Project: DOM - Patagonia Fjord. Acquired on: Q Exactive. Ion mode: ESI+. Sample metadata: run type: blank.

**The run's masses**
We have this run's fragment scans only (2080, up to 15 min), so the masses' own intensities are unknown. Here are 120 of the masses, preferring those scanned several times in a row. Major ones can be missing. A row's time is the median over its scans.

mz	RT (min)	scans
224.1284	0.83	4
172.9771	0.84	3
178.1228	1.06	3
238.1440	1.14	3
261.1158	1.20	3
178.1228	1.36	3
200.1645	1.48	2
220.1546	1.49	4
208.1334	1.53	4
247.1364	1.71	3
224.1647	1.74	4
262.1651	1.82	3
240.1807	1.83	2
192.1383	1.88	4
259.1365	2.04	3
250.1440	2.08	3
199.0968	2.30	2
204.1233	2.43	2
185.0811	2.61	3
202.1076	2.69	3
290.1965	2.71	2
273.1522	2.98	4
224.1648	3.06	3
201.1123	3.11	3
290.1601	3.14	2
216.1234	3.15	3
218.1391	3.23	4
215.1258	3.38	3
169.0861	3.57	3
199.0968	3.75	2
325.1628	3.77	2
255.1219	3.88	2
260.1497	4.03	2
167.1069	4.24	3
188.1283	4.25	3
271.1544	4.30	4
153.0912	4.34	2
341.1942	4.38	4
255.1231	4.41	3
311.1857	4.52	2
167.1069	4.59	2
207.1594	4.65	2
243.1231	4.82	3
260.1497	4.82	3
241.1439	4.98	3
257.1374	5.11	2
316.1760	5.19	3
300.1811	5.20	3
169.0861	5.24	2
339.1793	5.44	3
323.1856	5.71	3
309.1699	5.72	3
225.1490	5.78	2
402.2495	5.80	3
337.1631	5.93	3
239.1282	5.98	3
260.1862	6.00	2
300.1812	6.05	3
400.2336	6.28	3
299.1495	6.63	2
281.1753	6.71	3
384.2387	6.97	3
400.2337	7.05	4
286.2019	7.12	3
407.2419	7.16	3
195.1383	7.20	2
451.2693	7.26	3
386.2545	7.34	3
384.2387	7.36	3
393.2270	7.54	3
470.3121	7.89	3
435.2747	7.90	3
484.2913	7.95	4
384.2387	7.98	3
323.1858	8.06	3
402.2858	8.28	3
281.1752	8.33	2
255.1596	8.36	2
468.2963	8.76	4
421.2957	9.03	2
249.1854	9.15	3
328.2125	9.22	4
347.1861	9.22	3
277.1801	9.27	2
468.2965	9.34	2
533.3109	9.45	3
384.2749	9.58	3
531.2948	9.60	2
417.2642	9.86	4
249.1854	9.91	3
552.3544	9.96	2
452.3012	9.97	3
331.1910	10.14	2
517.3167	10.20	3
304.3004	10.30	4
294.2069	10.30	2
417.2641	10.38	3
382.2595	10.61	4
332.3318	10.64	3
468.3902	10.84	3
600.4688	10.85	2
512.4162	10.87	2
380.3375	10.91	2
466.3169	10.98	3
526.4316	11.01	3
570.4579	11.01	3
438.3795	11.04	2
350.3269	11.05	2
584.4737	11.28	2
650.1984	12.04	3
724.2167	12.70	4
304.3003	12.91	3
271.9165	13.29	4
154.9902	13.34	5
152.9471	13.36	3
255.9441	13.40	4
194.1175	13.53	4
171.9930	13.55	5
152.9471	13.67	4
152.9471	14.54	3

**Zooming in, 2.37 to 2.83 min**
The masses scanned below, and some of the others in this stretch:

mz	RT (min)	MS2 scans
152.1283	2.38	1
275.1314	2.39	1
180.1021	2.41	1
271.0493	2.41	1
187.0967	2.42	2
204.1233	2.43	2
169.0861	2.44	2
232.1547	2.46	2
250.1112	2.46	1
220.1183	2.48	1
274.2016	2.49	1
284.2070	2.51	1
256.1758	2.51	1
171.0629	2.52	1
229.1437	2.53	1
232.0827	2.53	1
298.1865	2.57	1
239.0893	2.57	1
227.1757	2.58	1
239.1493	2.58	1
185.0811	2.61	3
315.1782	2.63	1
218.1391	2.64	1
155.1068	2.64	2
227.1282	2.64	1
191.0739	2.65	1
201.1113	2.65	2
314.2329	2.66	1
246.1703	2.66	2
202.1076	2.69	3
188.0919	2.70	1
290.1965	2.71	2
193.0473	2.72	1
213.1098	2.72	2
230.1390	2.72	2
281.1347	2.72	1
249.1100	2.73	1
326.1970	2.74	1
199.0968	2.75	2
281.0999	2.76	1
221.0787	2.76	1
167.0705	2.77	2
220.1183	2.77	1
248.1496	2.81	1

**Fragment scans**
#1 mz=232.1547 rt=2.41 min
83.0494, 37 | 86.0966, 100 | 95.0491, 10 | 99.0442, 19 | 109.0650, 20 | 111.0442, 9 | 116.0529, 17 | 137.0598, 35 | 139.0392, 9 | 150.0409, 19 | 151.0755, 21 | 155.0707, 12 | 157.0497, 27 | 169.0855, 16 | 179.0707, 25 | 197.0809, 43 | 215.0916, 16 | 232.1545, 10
Best ion formula, uncertain: C11H22NO4+.
Peaks: 232.1545 precursor; 169.0855 C9H13O3+; 155.0707 C8H11O3+; 151.0755 C9H11O2+; 137.0598 C8H9O2+; 111.0442 C6H7O2+; 109.0650 C7H9O+; 99.0442 C5H7O2+ (loss of C6H15NO2); 95.0491 C6H7O+; 86.0966 C5H12N+ (loss of C6H10O4); 83.0494 C5H7O+ (loss of C6H15NO3)

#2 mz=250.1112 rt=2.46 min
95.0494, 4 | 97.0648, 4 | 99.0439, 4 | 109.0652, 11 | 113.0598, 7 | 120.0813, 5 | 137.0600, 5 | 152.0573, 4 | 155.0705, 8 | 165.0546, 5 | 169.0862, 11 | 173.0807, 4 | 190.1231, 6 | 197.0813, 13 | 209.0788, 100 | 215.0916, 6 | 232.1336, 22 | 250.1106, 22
Fragments with one fitting formula: 113.0598 C6H9O2+.

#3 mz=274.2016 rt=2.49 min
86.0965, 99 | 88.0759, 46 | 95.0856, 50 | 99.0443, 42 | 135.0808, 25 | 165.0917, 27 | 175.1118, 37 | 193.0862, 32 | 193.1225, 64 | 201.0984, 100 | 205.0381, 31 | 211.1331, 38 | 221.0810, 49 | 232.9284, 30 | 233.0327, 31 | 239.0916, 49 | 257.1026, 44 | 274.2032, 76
Fragments with one fitting formula: 99.0443 C5H7O2+, 95.0856 C7H11+, 88.0759 C4H10NO+, 86.0965 C5H12N+. Commonly read as 86.0965 (leucine or isoleucine immonium), though other structures fit.

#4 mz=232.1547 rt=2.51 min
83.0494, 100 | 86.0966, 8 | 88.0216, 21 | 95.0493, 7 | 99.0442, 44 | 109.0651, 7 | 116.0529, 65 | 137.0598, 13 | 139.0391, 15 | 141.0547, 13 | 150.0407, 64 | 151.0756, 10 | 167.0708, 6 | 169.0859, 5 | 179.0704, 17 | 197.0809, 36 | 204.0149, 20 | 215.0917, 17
Best ion formula, uncertain: C11H22NO4+.

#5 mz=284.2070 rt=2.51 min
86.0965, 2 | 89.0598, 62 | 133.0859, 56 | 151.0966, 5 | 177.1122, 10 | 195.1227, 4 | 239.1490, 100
[M+NH4]+ of C12H26O6; best candidate, uncertain: 3,6,9,12,15-Pentaoxaheptadecan-1-ol, CCOCCOCCOCCOCCOCCO. Likely class: Organooxygen compounds.
Possible structures for C12H26O6 [M+NH4]+ (probability): 3,6,9,12,15-Pentaoxaheptadecan-1-ol, CCOCCOCCOCCOCCOCCO 55%; other 45%
Peaks: 239.1490 C10H23O6+ (loss of C2H7N); 195.1227 C8H19O5+ (loss of C4H11NO); 151.0966 C6H15O4+ (loss of C6H15NO2); 89.0598 C4H9O2+

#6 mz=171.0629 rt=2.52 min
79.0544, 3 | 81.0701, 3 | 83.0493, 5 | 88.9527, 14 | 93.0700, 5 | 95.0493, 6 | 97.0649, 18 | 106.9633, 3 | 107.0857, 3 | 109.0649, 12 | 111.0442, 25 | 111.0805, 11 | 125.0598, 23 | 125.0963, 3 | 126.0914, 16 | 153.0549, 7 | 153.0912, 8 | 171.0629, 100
Best ion formula, uncertain: C6H12NaO4+. The call may need more than this one scan.

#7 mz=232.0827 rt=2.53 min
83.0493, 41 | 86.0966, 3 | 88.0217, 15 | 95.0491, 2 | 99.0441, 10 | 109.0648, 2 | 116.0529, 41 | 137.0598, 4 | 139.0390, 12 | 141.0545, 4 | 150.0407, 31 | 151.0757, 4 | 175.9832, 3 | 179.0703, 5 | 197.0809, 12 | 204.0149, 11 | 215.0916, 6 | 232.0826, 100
Fragments with one fitting formula: 141.0545 C7H9O3+, 139.0390 C7H7O3+, 109.0648 C7H9O+, 99.0441 C5H7O2+, 95.0491 C6H7O+, 86.0966 C5H12N+, 83.0493 C5H7O+. Candidate ion formulas, none certain: C10H18NOS2+, score 0.18.

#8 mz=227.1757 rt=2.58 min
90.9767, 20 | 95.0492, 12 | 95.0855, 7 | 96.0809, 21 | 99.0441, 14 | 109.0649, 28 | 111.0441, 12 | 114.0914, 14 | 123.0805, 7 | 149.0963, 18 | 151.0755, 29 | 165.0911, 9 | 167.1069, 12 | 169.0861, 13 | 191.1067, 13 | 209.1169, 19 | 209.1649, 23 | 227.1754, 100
Best ion formula, uncertain: C12H23N2O2+.
Peaks: 227.1754 precursor; 209.1649 C12H21N2O+ (loss of H2O); 167.1069 C10H15O2+ (loss of C2H8N2); 114.0914 C6H12NO+ (loss of C6H11NO); 111.0441 C6H7O2+ (loss of C6H16N2); 109.0649 C7H9O+ (loss of C5H14N2O); 99.0441 C5H7O2+ (loss of C7H16N2); 96.0809 C6H10N+ (loss of C6H13NO2); 95.0855 C7H11+ (loss of C5H12N2O2); 95.0492 C6H7O+ (loss of C6H16N2O)

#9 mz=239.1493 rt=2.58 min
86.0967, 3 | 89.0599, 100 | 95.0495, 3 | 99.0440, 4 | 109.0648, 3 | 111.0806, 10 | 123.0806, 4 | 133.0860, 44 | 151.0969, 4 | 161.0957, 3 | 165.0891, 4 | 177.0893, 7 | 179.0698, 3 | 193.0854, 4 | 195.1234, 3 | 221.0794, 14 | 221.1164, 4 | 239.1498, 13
Likely pentaethylene glycol, OCCOCCOCCOCCOCCO (C10H22O6, [M+H]+). Likely class: Organooxygen compounds.
Possible structures for C10H22O6 [M+H]+ (probability): pentaethylene glycol, OCCOCCOCCOCCOCCO 85%; other 15%
Peaks: 239.1498 precursor; 111.0806 C7H11O+; 89.0599 C4H9O2+ from *CCOCCO

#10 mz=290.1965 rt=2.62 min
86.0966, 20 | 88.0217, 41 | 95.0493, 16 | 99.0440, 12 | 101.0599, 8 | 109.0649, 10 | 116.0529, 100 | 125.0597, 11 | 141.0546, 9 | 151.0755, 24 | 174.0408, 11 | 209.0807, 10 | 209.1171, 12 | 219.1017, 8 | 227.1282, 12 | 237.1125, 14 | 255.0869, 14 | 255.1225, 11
Best ion formula, uncertain: C14H28NO5+. The call may need more than this one scan.

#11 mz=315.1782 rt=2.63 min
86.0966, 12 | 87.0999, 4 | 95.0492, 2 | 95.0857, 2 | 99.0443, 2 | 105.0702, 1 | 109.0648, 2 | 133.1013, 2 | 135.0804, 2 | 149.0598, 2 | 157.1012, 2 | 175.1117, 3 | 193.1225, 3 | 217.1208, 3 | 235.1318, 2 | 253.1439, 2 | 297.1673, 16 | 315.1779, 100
Losses from the precursor: H2O to 297.1673. Fragments with one fitting formula: 157.1012 C12H13+, 109.0648 C7H9O+, 105.0702 C8H9+, 99.0443 C5H7O2+, 95.0857 C7H11+, 95.0492 C6H7O+, 86.0966 C5H12N+. Commonly read as 86.0966 (leucine or isoleucine immonium), though other structures fit.

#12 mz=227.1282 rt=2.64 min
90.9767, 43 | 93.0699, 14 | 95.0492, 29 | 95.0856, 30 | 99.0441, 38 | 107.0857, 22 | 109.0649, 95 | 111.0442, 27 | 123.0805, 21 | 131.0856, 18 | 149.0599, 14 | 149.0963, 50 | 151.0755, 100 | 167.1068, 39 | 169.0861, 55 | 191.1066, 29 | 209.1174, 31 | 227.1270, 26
Composition C12H19O4+; not identified further.
Peaks: 227.1270 precursor; 209.1174 C12H17O3+ (loss of H2O); 191.1066 C12H15O2+ (loss of 2 H2O); 169.0861 C9H13O3+ (loss of C3H6O); 167.1068 C10H15O2+ (loss of C2H4O2); 151.0755 C9H11O2+ (loss of C3H8O2); 149.0599 C9H9O2+; 131.0856 C10H11+; 111.0442 C6H7O2+ (loss of C6H12O2); 109.0649 C7H9O+ (loss of C5H10O3); 107.0857 C8H11+ (loss of C4H8O4); 99.0441 C5H7O2+ (loss of C7H12O2); 95.0856 C7H11+ (loss of C5H8O4); 95.0492 C6H7O+ (loss of C6H12O3); 93.0699 C7H9+ (loss of C5H10O4)

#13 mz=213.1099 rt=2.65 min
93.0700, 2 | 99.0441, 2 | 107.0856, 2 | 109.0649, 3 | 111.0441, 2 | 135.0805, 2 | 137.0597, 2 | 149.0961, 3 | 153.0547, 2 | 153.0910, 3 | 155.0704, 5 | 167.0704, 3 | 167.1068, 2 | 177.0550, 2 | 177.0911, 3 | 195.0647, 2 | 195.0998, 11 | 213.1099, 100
Best ion formula, uncertain: C9H18NaO4+. The call may need more than this one scan.
Peaks: 213.1099 precursor; 195.0998 C9H16NaO3+ (loss of H2O); 153.0910 C9H13O2+; 111.0441 C6H7O2+; 109.0649 C7H9O+; 107.0856 C8H11+; 99.0441 C5H7O2+; 93.0700 C7H9+

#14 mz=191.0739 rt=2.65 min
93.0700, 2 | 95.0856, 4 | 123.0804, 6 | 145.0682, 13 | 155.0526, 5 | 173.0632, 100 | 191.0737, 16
C8H15O3S+; most likely C8H14O3S as [M+H]+. No structure assigned.
Peaks: 191.0737 precursor; 173.0632 C8H13O2S+ (loss of H2O); 155.0526 C8H11OS+ (loss of 2 H2O); 145.0682 C7H13OS+ (loss of CH2O2); 95.0856 C7H11+ (loss of CH4O3S)

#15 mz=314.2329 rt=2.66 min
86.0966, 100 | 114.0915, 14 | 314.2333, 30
Composition C17H32NO4+; not identified further. Likely class: Carboxylic acids and derivatives.
Peaks: 314.2333 precursor; 114.0915 C6H12NO+; 86.0966 C5H12N+

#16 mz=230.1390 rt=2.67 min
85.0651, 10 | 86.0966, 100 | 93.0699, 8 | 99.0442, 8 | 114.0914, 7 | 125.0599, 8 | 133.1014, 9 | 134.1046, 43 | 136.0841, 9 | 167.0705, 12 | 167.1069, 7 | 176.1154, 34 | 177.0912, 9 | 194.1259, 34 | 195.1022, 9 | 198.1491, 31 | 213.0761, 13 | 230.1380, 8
Composition C11H20NO4+; not identified further.

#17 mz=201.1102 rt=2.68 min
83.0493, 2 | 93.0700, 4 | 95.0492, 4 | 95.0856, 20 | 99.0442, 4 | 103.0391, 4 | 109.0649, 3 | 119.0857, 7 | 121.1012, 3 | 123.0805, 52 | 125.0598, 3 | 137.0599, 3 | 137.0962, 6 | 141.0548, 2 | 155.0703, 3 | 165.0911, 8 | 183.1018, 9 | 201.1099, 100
Fragments with one fitting formula: 155.0703 C8H11O3+, 125.0598 C7H9O2+. Candidate ion formulas, none certain: C8H18NaO4+, score 0.24.

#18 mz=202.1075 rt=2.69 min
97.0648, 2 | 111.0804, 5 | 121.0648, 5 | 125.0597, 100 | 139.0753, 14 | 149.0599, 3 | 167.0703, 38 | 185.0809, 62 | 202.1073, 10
C9H16NO4+; most likely C9H12O4 as [M+NH4]+. No structure assigned.
Possible structures for C9H12O4 [M+NH4]+ (probability): CC1(C2CCC(=O)O2)CCC(=O)O1 (in silico) 4%; Buergerinin G, CC12CC3OC(=O)CC3(CCO1)O2 4%; 3-(3-acetyl-2-oxooxolan-3-yl)propanal, CC(=O)C1(CCC=O)CCOC1=O 3%; other 89%
Peaks: 202.1073 precursor; 185.0809 C9H13O4+ (loss of NH3); 167.0703 C9H11O3+ (loss of H2O + NH3); 139.0753 C8H11O2+ (loss of CH5NO2); 125.0597 C7H9O2+ (loss of C2H7NO2); 121.0648 C8H9O+; 111.0804 C7H11O+ (loss of C2H5NO3)

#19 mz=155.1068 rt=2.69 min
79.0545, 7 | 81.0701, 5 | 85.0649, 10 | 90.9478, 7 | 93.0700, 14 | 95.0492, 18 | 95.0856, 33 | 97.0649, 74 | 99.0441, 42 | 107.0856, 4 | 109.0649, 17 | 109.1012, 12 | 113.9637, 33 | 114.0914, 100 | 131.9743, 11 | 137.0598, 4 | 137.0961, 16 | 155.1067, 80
C9H15O2+; most likely C9H14O2 as [M+H]+. No structure assigned.
Peaks: 155.1067 precursor; 137.0961 C9H13O+ (loss of H2O); 109.1012 C8H13+ (loss of CH2O2); 109.0649 C7H9O+ (loss of C2H6O); 107.0856 C8H11+ (loss of CH4O2); 99.0441 C5H7O2+ (loss of C4H8); 97.0649 C6H9O+ (loss of C3H6O); 95.0856 C7H11+ (loss of C2H4O2); 95.0492 C6H7O+ (loss of C3H8O); 93.0700 C7H9+ (loss of C2H6O2); 85.0649 C5H9O+ (loss of C4H6O); 81.0701 C6H9+ (loss of C3H6O2); 79.0545 C6H7+ (loss of C3H8O2)

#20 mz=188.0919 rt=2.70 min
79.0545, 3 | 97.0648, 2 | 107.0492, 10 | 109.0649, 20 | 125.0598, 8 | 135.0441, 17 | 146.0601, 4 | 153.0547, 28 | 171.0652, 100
C8H14NO4+; most likely C8H10O4 as [M+NH4]+. No structure assigned.
Peaks: 171.0652 C8H11O4+ (loss of NH3); 153.0547 C8H9O3+ (loss of H2O + NH3); 135.0441 C8H7O2+ (loss of 2 H2O + NH3); 125.0598 C7H9O2+ (loss of CH5NO2); 109.0649 C7H9O+ (loss of CH5NO3); 107.0492 C7H7O+

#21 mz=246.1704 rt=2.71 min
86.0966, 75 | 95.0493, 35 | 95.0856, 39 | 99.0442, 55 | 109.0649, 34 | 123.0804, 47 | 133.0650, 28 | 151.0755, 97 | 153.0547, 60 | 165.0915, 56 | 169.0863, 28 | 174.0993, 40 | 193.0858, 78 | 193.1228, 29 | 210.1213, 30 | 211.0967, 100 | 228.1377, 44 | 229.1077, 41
Composition C12H24NO4+; not identified further.
Peaks: 193.1228 C12H17O2+ (loss of 2 H2O + NH3); 169.0863 C9H13O3+; 151.0755 C9H11O2+; 133.0650 C9H9O+; 109.0649 C7H9O+; 99.0442 C5H7O2+ (loss of C7H17NO2); 95.0856 C7H11+ (loss of C5H13NO4); 95.0493 C6H7O+

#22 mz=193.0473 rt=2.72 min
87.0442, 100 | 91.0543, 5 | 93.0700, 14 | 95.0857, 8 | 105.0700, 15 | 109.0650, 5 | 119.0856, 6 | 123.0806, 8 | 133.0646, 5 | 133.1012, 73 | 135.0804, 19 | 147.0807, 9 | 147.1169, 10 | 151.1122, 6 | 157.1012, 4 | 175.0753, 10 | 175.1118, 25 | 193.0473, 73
Appears at about the same time as scan 20, and together they fit one molecule, C8H10O4, as [M+NH4]+ there and [M+Na]+ here. So this ion is probably C8H10NaO4+.
Peaks: 193.0473 precursor; 109.0650 C7H9O+ (loss of CHNaO3); 91.0543 C7H7+ (loss of CH3NaO4); 87.0442 C4H7O2+ (loss of C4H3NaO2)

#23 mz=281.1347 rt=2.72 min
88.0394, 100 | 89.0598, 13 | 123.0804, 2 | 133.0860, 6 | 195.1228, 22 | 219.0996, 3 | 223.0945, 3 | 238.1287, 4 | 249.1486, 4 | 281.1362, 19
C10H21N2O7+; most likely C10H20N2O7 as [M+H]+. No structure assigned.
Possible structures for C10H20N2O7 [M+H]+ (probability): 2-[2-[2-(2-carbamoyloxyethoxy)ethoxy]ethoxy]ethyl carbamate, NC(=O)OCCOCCOCCOCCOC(N)=O 35%; NC(=O)NC(=O)OCCOCCOCCOCCO (in silico) 12%; other 53%
Peaks: 281.1362 precursor; 238.1287 C9H20NO6+ (loss of HNCO); 195.1228 C8H19O5+ (loss of C2H2N2O2); 89.0598 C4H9O2+ (loss of C6H12N2O5); 88.0394 C3H6NO2+ (loss of C7H15NO5)

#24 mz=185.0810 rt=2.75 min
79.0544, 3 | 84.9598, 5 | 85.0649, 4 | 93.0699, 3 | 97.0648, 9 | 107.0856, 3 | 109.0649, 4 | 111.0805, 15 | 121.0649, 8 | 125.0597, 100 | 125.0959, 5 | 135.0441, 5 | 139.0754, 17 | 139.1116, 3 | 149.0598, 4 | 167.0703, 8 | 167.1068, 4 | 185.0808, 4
Elutes with scan 18, and together they fit one molecule, C9H12O4, as [M+NH4]+ there and [M+H]+ here. That would make the ion C9H13O4+.
Peaks: 185.0808 precursor; 167.0703 C9H11O3+ (loss of H2O); 149.0598 C9H9O2+ (loss of 2 H2O); 139.0754 C8H11O2+ (loss of CH2O2); 135.0441 C8H7O2+; 125.0597 C7H9O2+ (loss of C2H4O2); 121.0649 C8H9O+ (loss of CH2O2 + H2O); 111.0805 C7H11O+ (loss of C2H2O3); 109.0649 C7H9O+ (loss of C2H4O3); 97.0648 C6H9O+ (loss of C3H4O3); 93.0699 C7H9+ (loss of C2H4O4); 79.0544 C6H7+ (loss of C3H6O4)

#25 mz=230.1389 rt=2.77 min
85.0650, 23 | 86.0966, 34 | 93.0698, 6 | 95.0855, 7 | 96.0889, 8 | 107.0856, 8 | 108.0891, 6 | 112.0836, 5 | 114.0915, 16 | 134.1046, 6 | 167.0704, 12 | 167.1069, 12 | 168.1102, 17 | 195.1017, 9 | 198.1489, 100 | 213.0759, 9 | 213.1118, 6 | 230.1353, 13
Composition C11H20NO4+; not identified further.

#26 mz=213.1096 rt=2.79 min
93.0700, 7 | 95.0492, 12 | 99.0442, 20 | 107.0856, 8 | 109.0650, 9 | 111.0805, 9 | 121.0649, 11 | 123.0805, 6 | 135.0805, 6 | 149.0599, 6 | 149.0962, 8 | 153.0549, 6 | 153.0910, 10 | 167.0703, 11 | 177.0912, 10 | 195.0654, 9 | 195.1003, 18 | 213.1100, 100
Fragments with one fitting formula: 167.0703 C9H11O3+, 153.0549 C8H9O3+.

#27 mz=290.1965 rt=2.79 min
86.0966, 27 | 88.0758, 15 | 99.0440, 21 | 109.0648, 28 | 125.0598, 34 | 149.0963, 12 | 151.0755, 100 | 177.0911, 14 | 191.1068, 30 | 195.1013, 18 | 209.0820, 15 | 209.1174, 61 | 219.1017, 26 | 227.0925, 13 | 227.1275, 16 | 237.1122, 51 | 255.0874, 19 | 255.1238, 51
Fragments with one fitting formula: 99.0440 C5H7O2+, 88.0758 C4H10NO+, 86.0966 C5H12N+. Commonly read as 86.0966 (leucine or isoleucine immonium), though other structures fit.

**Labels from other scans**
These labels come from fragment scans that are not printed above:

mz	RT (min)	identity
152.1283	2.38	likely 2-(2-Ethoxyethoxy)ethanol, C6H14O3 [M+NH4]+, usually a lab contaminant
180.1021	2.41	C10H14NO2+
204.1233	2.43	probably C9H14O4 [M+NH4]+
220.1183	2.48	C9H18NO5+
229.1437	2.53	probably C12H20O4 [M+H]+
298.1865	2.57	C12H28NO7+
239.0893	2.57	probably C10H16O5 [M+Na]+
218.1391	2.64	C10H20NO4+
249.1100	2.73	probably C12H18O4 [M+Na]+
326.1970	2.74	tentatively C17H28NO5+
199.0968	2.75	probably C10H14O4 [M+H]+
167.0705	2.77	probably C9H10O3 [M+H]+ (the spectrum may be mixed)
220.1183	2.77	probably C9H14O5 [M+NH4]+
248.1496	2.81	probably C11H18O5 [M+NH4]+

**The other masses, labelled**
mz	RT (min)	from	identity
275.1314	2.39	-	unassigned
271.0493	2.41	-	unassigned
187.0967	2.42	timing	probably [M+H]+ of the molecule that gives 204.1233 (C9H14O4)
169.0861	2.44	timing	probably [M+H-H2O]+ of the molecule that gives 204.1233 (C9H14O4)
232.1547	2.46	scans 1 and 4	tentatively C11H22NO4+
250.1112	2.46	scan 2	unassigned
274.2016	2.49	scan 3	unassigned
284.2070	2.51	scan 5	tentatively 3,6,9,12,15-Pentaoxaheptadecan-1-ol, C12H26O6 [M+NH4]+, usually a lab contaminant
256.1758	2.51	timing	probably [M+NH4]+ of the molecule that gives 239.1493 (likely pentaethylene glycol), usually a lab contaminant
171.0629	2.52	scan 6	tentatively C6H12NaO4+
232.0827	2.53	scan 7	unassigned
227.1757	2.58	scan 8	tentatively C12H23N2O2+
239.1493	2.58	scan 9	likely pentaethylene glycol, C10H22O6 [M+H]+, usually a lab contaminant
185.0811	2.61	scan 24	probably C9H12O4 [M+H]+
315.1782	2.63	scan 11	unassigned
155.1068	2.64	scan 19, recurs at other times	probably C9H14O2 [M+H]+ (perhaps background, or a peak's tail)
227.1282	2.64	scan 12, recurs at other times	C12H19O4+ (perhaps background, or a peak's tail)
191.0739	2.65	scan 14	probably C8H14O3S [M+H]+
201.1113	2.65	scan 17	unassigned
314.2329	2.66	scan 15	C17H32NO4+
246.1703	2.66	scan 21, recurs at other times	C12H24NO4+ (perhaps background, or a peak's tail)
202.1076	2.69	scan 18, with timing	probably [M+NH4]+ of the molecule that gives 185.0811 (C9H12O4)
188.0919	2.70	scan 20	probably C8H10O4 [M+NH4]+
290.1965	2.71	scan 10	tentatively C14H28NO5+
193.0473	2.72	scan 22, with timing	probably [M+Na]+ of the molecule that gives 188.0919 (C8H10O4)
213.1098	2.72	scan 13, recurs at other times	tentatively C9H18NaO4+ (perhaps background, or a peak's tail)
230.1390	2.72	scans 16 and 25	probably C11H20NO4+
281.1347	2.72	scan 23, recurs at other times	probably C10H20N2O7 [M+H]+ (perhaps background, or a peak's tail)
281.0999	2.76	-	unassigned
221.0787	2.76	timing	probably [M+Na]+ of the molecule that gives 199.0968 (C10H14O4)

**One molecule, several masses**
- At 2.43 min, 3 masses probably come from one molecule, C9H14O4: 204.1233 [M+NH4]+, 187.0967 [M+H]+ and 169.0861 [M+H-H2O]+.
- At 2.58 min, 2 masses probably come from one molecule, likely pentaethylene glycol (C10H22O6), usually a lab contaminant: 239.1493 [M+H]+ and 256.1758 [M+NH4]+.
- At 2.61 min, 2 masses probably come from one molecule, C9H12O4: 185.0811 [M+H]+ and 202.1076 [M+NH4]+.
- At 2.70 min, 2 masses probably come from one molecule, C8H10O4: 188.0919 [M+NH4]+ and 193.0473 [M+Na]+.
- At 2.75 min, 2 masses probably come from one molecule, C10H14O4: 199.0968 [M+H]+ and 221.0787 [M+Na]+.